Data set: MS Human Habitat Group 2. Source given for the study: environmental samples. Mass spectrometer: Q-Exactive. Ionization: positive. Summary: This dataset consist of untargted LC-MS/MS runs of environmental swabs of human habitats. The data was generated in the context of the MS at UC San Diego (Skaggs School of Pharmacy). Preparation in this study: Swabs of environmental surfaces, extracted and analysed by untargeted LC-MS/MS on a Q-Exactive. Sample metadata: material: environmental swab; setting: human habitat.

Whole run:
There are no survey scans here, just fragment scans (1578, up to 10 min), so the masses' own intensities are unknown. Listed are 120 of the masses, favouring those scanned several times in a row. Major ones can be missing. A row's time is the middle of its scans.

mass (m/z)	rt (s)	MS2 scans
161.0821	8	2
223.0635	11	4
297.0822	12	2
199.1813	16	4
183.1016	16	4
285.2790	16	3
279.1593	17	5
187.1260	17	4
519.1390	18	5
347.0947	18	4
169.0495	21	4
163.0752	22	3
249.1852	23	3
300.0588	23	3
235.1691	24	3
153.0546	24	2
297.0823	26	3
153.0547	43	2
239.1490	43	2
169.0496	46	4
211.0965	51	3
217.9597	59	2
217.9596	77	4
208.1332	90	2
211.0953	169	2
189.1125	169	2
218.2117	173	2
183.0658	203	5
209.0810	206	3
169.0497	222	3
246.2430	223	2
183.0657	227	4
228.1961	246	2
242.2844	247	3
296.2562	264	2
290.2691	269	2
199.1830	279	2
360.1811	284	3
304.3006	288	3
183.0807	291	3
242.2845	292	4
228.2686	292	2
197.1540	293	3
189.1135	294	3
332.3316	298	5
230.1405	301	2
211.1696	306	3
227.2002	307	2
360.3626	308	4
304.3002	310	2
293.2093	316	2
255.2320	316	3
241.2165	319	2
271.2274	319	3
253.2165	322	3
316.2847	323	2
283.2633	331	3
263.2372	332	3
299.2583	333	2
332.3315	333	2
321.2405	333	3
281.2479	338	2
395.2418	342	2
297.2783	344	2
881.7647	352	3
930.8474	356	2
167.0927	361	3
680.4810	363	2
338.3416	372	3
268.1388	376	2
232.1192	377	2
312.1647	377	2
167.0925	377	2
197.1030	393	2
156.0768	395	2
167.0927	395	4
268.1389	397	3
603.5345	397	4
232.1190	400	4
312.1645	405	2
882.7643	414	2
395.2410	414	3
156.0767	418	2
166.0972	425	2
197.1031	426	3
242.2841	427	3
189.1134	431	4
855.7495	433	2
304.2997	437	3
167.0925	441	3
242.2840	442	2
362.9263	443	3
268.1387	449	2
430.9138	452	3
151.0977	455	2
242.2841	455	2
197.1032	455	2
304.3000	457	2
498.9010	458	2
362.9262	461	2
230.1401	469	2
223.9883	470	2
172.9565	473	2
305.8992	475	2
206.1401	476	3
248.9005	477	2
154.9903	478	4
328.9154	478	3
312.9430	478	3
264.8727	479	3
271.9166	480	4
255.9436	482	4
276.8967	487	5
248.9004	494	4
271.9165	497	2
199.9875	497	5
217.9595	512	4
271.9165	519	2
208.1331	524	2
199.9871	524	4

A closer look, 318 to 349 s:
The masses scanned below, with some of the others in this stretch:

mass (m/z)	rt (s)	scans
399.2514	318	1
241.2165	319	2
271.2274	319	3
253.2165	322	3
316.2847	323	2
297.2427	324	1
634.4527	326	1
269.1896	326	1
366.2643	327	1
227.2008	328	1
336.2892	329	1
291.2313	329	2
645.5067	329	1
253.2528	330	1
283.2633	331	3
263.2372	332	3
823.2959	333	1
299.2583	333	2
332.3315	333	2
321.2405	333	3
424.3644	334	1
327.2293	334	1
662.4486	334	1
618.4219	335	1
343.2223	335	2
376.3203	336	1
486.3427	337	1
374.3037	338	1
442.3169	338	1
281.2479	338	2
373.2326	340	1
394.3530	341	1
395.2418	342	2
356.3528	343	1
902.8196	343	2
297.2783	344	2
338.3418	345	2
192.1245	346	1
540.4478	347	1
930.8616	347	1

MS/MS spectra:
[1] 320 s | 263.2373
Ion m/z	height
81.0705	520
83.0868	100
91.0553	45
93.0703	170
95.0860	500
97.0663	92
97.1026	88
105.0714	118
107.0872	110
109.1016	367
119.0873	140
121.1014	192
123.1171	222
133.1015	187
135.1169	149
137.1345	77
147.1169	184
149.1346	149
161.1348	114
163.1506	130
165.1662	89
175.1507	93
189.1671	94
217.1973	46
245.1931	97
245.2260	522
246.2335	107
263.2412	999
Tentative formulas, best first: C18H31O+, score 0.95. Under C18H31O+: peaks explained: 245.2260 C18H29+, 147.1169 C11H15+, 135.1169 C10H15+, 133.1015 C10H13+, 123.1171 C9H15+, 121.1014 C9H13+, 109.1016 C8H13+, 95.0860 C7H11+, 93.0703 C7H9+, 91.0553 C7H7+, 83.0868 C6H11+, 81.0705 C6H9+. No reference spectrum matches.

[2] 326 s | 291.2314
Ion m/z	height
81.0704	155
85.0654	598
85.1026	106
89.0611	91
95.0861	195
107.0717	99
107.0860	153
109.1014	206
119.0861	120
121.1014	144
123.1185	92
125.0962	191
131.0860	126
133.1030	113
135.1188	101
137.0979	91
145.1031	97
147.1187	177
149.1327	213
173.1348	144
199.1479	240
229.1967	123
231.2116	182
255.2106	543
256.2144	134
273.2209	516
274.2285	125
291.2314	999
Ion formula probably C17H32NaO2+.

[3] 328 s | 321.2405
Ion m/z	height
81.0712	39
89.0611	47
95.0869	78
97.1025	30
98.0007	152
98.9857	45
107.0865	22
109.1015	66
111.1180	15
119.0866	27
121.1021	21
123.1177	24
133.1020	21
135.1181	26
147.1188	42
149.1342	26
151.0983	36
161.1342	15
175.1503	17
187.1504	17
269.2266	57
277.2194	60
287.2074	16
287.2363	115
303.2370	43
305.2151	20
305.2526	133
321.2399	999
Ion C18H34NaO3+, likely [M+Na]+ of C18H34O3; structure open.

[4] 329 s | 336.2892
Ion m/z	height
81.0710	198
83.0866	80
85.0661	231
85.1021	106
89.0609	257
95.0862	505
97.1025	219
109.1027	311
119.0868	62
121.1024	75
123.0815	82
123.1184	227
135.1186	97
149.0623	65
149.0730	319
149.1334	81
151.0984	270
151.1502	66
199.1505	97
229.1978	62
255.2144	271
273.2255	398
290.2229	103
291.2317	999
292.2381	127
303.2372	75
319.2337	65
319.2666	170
Ion formula probably C21H38NO2+. This spectrum alone may not be enough to confirm it.

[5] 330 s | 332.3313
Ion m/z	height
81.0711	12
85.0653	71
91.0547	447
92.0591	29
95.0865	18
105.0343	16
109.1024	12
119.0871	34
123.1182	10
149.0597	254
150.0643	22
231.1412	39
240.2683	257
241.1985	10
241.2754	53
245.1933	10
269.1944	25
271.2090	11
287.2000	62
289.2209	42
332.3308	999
Tentatively dodecyl-[(4-ethylphenyl)methyl]-dimethylazanium, CCCCCCCCCCCC[N+](C)(C)Cc1ccc(CC)cc1 or a related isomer (C23H42N, [M]+). Estimated probability 0.67. Likely class: Benzene and substituted derivatives. A better scan would help confirm this.
Peaks:
  332.3308 = C23H42N+ precursor
  240.2683 = C16H34N+ loss of C7H8
  95.0865 = C7H11+
  91.0547 = C7H7+

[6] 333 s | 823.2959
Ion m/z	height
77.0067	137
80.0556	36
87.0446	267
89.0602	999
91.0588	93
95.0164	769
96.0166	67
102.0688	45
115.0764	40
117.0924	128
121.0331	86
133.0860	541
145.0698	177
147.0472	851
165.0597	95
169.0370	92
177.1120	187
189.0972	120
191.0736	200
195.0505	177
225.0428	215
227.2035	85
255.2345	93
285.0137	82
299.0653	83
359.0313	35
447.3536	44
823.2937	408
Fragments with one fitting formula: 89.0602 C4H9O2+, 87.0446 C4H7O2+. Often a marker: 89.0602 (polyethylene glycol unit); isomers are possible. No formula scored well. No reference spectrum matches.

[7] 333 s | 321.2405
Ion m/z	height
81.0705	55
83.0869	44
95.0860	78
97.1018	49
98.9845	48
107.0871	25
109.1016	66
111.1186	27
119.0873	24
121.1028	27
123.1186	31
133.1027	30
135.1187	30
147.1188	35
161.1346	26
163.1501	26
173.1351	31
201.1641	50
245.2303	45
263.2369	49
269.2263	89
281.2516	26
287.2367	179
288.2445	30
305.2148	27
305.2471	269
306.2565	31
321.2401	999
Ion C18H34NaO3+, likely [M+Na]+ of C18H34O3; structure open.

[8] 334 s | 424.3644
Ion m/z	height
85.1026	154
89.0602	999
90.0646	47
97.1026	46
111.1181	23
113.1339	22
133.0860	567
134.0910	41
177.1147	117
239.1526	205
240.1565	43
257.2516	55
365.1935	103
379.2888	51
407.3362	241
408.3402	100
Tentatively Laureth-5, CCCCCCCCCCCCOCCOCCOCCOCCOCCO or a related isomer (C22H46O6, [M+NH4]+). A better scan would help confirm this. Estimated probability 0.52.
Peaks:
  407.3362 = C22H47O6+ loss of NH3

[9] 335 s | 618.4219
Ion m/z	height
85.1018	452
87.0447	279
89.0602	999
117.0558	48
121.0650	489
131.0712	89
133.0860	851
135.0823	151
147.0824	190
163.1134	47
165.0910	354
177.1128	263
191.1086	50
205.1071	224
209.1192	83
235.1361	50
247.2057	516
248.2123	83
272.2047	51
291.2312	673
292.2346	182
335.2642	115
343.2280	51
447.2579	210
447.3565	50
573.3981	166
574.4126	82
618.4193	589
Fragments with one fitting formula: 131.0712 C6H11O3+, 89.0602 C4H9O2+, 87.0447 C4H7O2+, 85.1018 C6H13+. Often a marker: 89.0602 (polyethylene glycol unit); isomers are possible. No formula scored well. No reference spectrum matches.

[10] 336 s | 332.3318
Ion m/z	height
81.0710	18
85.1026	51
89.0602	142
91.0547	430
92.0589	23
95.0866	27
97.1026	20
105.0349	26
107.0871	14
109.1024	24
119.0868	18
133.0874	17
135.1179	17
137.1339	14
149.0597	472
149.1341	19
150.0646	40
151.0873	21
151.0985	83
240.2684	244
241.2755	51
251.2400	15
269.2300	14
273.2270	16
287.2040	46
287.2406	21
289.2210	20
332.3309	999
Ion formula probably C23H42N+. A better scan would help confirm this.

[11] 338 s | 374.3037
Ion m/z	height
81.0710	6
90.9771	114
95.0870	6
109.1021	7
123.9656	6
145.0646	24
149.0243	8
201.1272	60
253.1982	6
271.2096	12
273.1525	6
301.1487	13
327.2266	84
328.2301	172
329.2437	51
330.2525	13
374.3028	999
Ion formula C22H41NNaO2+; adduct and structure open. Another ion of the same compound would help confirm this.

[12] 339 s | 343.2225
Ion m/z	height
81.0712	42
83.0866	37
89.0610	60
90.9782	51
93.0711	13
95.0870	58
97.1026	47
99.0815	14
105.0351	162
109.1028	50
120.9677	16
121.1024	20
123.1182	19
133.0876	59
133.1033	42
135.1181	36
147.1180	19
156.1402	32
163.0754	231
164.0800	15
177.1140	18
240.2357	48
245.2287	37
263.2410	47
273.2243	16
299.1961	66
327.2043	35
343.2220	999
Appears at about the same time as scan 3, and the two masses fit one molecule, C18H34O3, as [M+Na]+ there and [M+2Na-H]+ here. Without that clue: Fragments with one fitting formula: 147.1180 C11H15+, 99.0815 C6H11O+. No formula scored well. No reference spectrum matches.

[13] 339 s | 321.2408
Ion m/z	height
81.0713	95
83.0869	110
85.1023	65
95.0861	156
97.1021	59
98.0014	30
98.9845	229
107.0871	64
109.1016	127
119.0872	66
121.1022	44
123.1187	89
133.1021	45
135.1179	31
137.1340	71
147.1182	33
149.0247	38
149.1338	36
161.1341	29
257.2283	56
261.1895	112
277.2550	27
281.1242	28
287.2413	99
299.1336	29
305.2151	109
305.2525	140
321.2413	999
Ion formula probably C18H34NaO3+. A better scan would help confirm this.

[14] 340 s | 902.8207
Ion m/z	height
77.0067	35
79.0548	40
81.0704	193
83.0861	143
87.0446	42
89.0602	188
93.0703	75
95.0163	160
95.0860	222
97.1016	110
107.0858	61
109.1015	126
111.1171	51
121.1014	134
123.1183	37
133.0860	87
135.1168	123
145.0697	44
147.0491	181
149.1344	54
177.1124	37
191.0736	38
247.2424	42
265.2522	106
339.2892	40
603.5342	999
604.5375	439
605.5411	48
Lipid: TG 54:3 (C57H104O6, [M+NH4]+). Sum composition; the individual chains are not resolved.
Peaks:
  603.5342 = C39H71O4+
  265.2522 = C18H33O+
  247.2424 = C18H31+
  135.1168 = C10H15+
  121.1014 = C9H13+
  111.1171 = C8H15+
  109.1015 = C8H13+
  107.0858 = C8H11+
  97.1016 = C7H13+
  95.0860 = C7H11+
  93.0703 = C7H9+
  87.0446 = C4H7O2+
  83.0861 = C6H11+
  81.0704 = C6H9+
  79.0548 = C6H7+

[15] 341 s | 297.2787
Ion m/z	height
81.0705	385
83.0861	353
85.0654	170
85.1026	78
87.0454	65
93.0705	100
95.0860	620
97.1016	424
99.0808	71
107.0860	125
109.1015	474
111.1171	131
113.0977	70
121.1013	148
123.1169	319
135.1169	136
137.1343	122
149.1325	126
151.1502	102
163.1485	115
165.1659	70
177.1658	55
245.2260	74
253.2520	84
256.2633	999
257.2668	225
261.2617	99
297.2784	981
Ion C19H37O2+, likely [M+H]+ of C19H36O2; structure open. Estimated probability 0.85.
Peaks:
  297.2784 = C19H37O2+ precursor
  245.2260 = C18H29+
  163.1485 = C12H19+
  149.1325 = C11H17+
  135.1169 = C10H15+
  123.1169 = C9H15+
  121.1013 = C9H13+
  111.1171 = C8H15+
  109.1015 = C8H13+
  107.0860 = C8H11+
  99.0808 = C6H11O+
  97.1016 = C7H13+
  95.0860 = C7H11+
  93.0705 = C7H9+
  85.0654 = C5H9O+
  83.0861 = C6H11+
  81.0705 = C6H9+

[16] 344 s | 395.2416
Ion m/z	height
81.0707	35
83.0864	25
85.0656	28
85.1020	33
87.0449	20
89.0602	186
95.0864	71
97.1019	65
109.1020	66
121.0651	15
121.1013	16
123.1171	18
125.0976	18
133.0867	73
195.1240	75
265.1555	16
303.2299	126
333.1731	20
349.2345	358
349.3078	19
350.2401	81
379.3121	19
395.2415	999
Ion formula probably C20H36NaO6+. A better scan would help confirm this. Estimated probability 0.69.
Peaks:
  395.2415 = C20H36NaO6+ precursor
  349.2345 = C19H34NaO4+ loss of CH2O2
  303.2299 = C18H32NaO2+ loss of C2H4O4
  195.1240 = C8H19O5+
  133.0867 = C6H13O3+
  123.1171 = C9H15+
  121.1013 = C9H13+
  121.0651 = C8H9O+
  109.1020 = C8H13+
  97.1019 = C7H13+
  95.0864 = C7H11+
  89.0602 = C4H9O2+
  87.0449 = C4H7O2+
  85.1020 = C6H13+
  85.0656 = C5H9O+
  83.0864 = C6H11+
  81.0707 = C6H9+

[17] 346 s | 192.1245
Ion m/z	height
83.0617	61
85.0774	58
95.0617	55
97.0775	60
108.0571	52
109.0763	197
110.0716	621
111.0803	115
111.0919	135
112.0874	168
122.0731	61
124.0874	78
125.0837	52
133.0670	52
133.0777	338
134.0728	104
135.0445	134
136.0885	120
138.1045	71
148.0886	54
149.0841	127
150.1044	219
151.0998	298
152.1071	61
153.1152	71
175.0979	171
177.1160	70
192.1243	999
Ion formula C9H14N5+; adduct and structure open. A better scan would help confirm this.

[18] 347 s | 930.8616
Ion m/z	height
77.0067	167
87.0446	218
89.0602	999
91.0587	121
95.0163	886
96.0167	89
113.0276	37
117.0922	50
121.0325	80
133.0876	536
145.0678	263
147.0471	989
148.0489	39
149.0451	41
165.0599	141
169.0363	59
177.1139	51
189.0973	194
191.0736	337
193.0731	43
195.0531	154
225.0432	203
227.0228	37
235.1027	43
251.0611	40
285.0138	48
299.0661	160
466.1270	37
Fragments with one fitting formula: 117.0922 C6H13O2+, 89.0602 C4H9O2+, 87.0446 C4H7O2+. Often a marker: 89.0602 (polyethylene glycol unit); isomers are possible. No formula scored well. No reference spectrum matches.

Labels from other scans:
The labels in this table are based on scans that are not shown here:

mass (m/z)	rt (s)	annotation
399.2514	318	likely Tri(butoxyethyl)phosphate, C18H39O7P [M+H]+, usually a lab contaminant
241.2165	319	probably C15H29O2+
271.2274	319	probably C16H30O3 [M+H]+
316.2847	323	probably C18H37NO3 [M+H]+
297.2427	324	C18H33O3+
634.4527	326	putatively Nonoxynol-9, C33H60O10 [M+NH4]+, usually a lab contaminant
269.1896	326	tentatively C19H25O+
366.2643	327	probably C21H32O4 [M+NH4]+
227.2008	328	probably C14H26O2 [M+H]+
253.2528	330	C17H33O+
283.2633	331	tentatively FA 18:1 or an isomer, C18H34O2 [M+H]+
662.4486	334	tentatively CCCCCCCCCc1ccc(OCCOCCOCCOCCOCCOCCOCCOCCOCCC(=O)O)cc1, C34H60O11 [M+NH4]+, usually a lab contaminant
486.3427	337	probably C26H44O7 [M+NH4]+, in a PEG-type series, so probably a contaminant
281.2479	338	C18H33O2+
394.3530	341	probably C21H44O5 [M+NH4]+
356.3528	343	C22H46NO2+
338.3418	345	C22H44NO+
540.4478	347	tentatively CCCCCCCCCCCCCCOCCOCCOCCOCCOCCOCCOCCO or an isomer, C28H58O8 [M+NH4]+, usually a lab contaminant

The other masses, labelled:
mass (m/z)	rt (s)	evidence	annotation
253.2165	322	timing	probably [M+H-H2O]+ of the molecule that gives 271.2274 (C16H30O3)
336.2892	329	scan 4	tentatively C21H38NO2+
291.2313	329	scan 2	tentatively C17H32NaO2+
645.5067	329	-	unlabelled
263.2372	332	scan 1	unlabelled
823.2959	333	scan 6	unlabelled
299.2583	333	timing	probably [M+H]+ of the molecule that gives 321.2405 (C18H34O3)
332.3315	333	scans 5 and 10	tentatively dodecyl-[(4-ethylphenyl)methyl]-dimethylazanium or an isomer, C23H42N [M]+, usually a lab contaminant
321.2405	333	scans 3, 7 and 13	probably C18H34O3 [M+Na]+
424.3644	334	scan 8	tentatively Laureth-5 or an isomer, C22H46O6 [M+NH4]+, usually a lab contaminant
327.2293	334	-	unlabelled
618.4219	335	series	likely a PEG-type polymer or detergent, one of a series 44.026 Da apart in neutral mass
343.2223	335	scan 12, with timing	probably [M+2Na-H]+ of the molecule that gives 321.2405 (C18H34O3)
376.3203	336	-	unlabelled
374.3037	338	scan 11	probably C22H41NNaO2+
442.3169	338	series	likely a PEG-type polymer or detergent, one of a series 44.026 Da apart in neutral mass
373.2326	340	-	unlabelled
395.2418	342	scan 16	tentatively C20H36NaO6+
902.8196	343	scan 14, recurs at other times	TG 54:3, C57H104O6 [M+NH4]+ (perhaps background, or a peak's tail)
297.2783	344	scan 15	probably C19H36O2 [M+H]+
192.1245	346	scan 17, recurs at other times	probably C9H14N5+ (perhaps background, or a peak's tail)
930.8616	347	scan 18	unlabelled

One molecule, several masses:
- At 319 s, 2 masses probably come from one molecule, C16H30O3: 271.2274 [M+H]+ and 253.2165 [M+H-H2O]+.
- At 333 s, 3 masses probably come from one molecule, C18H34O3: 321.2405 [M+Na]+, 299.2583 [M+H]+ and 343.2223 [M+2Na-H]+.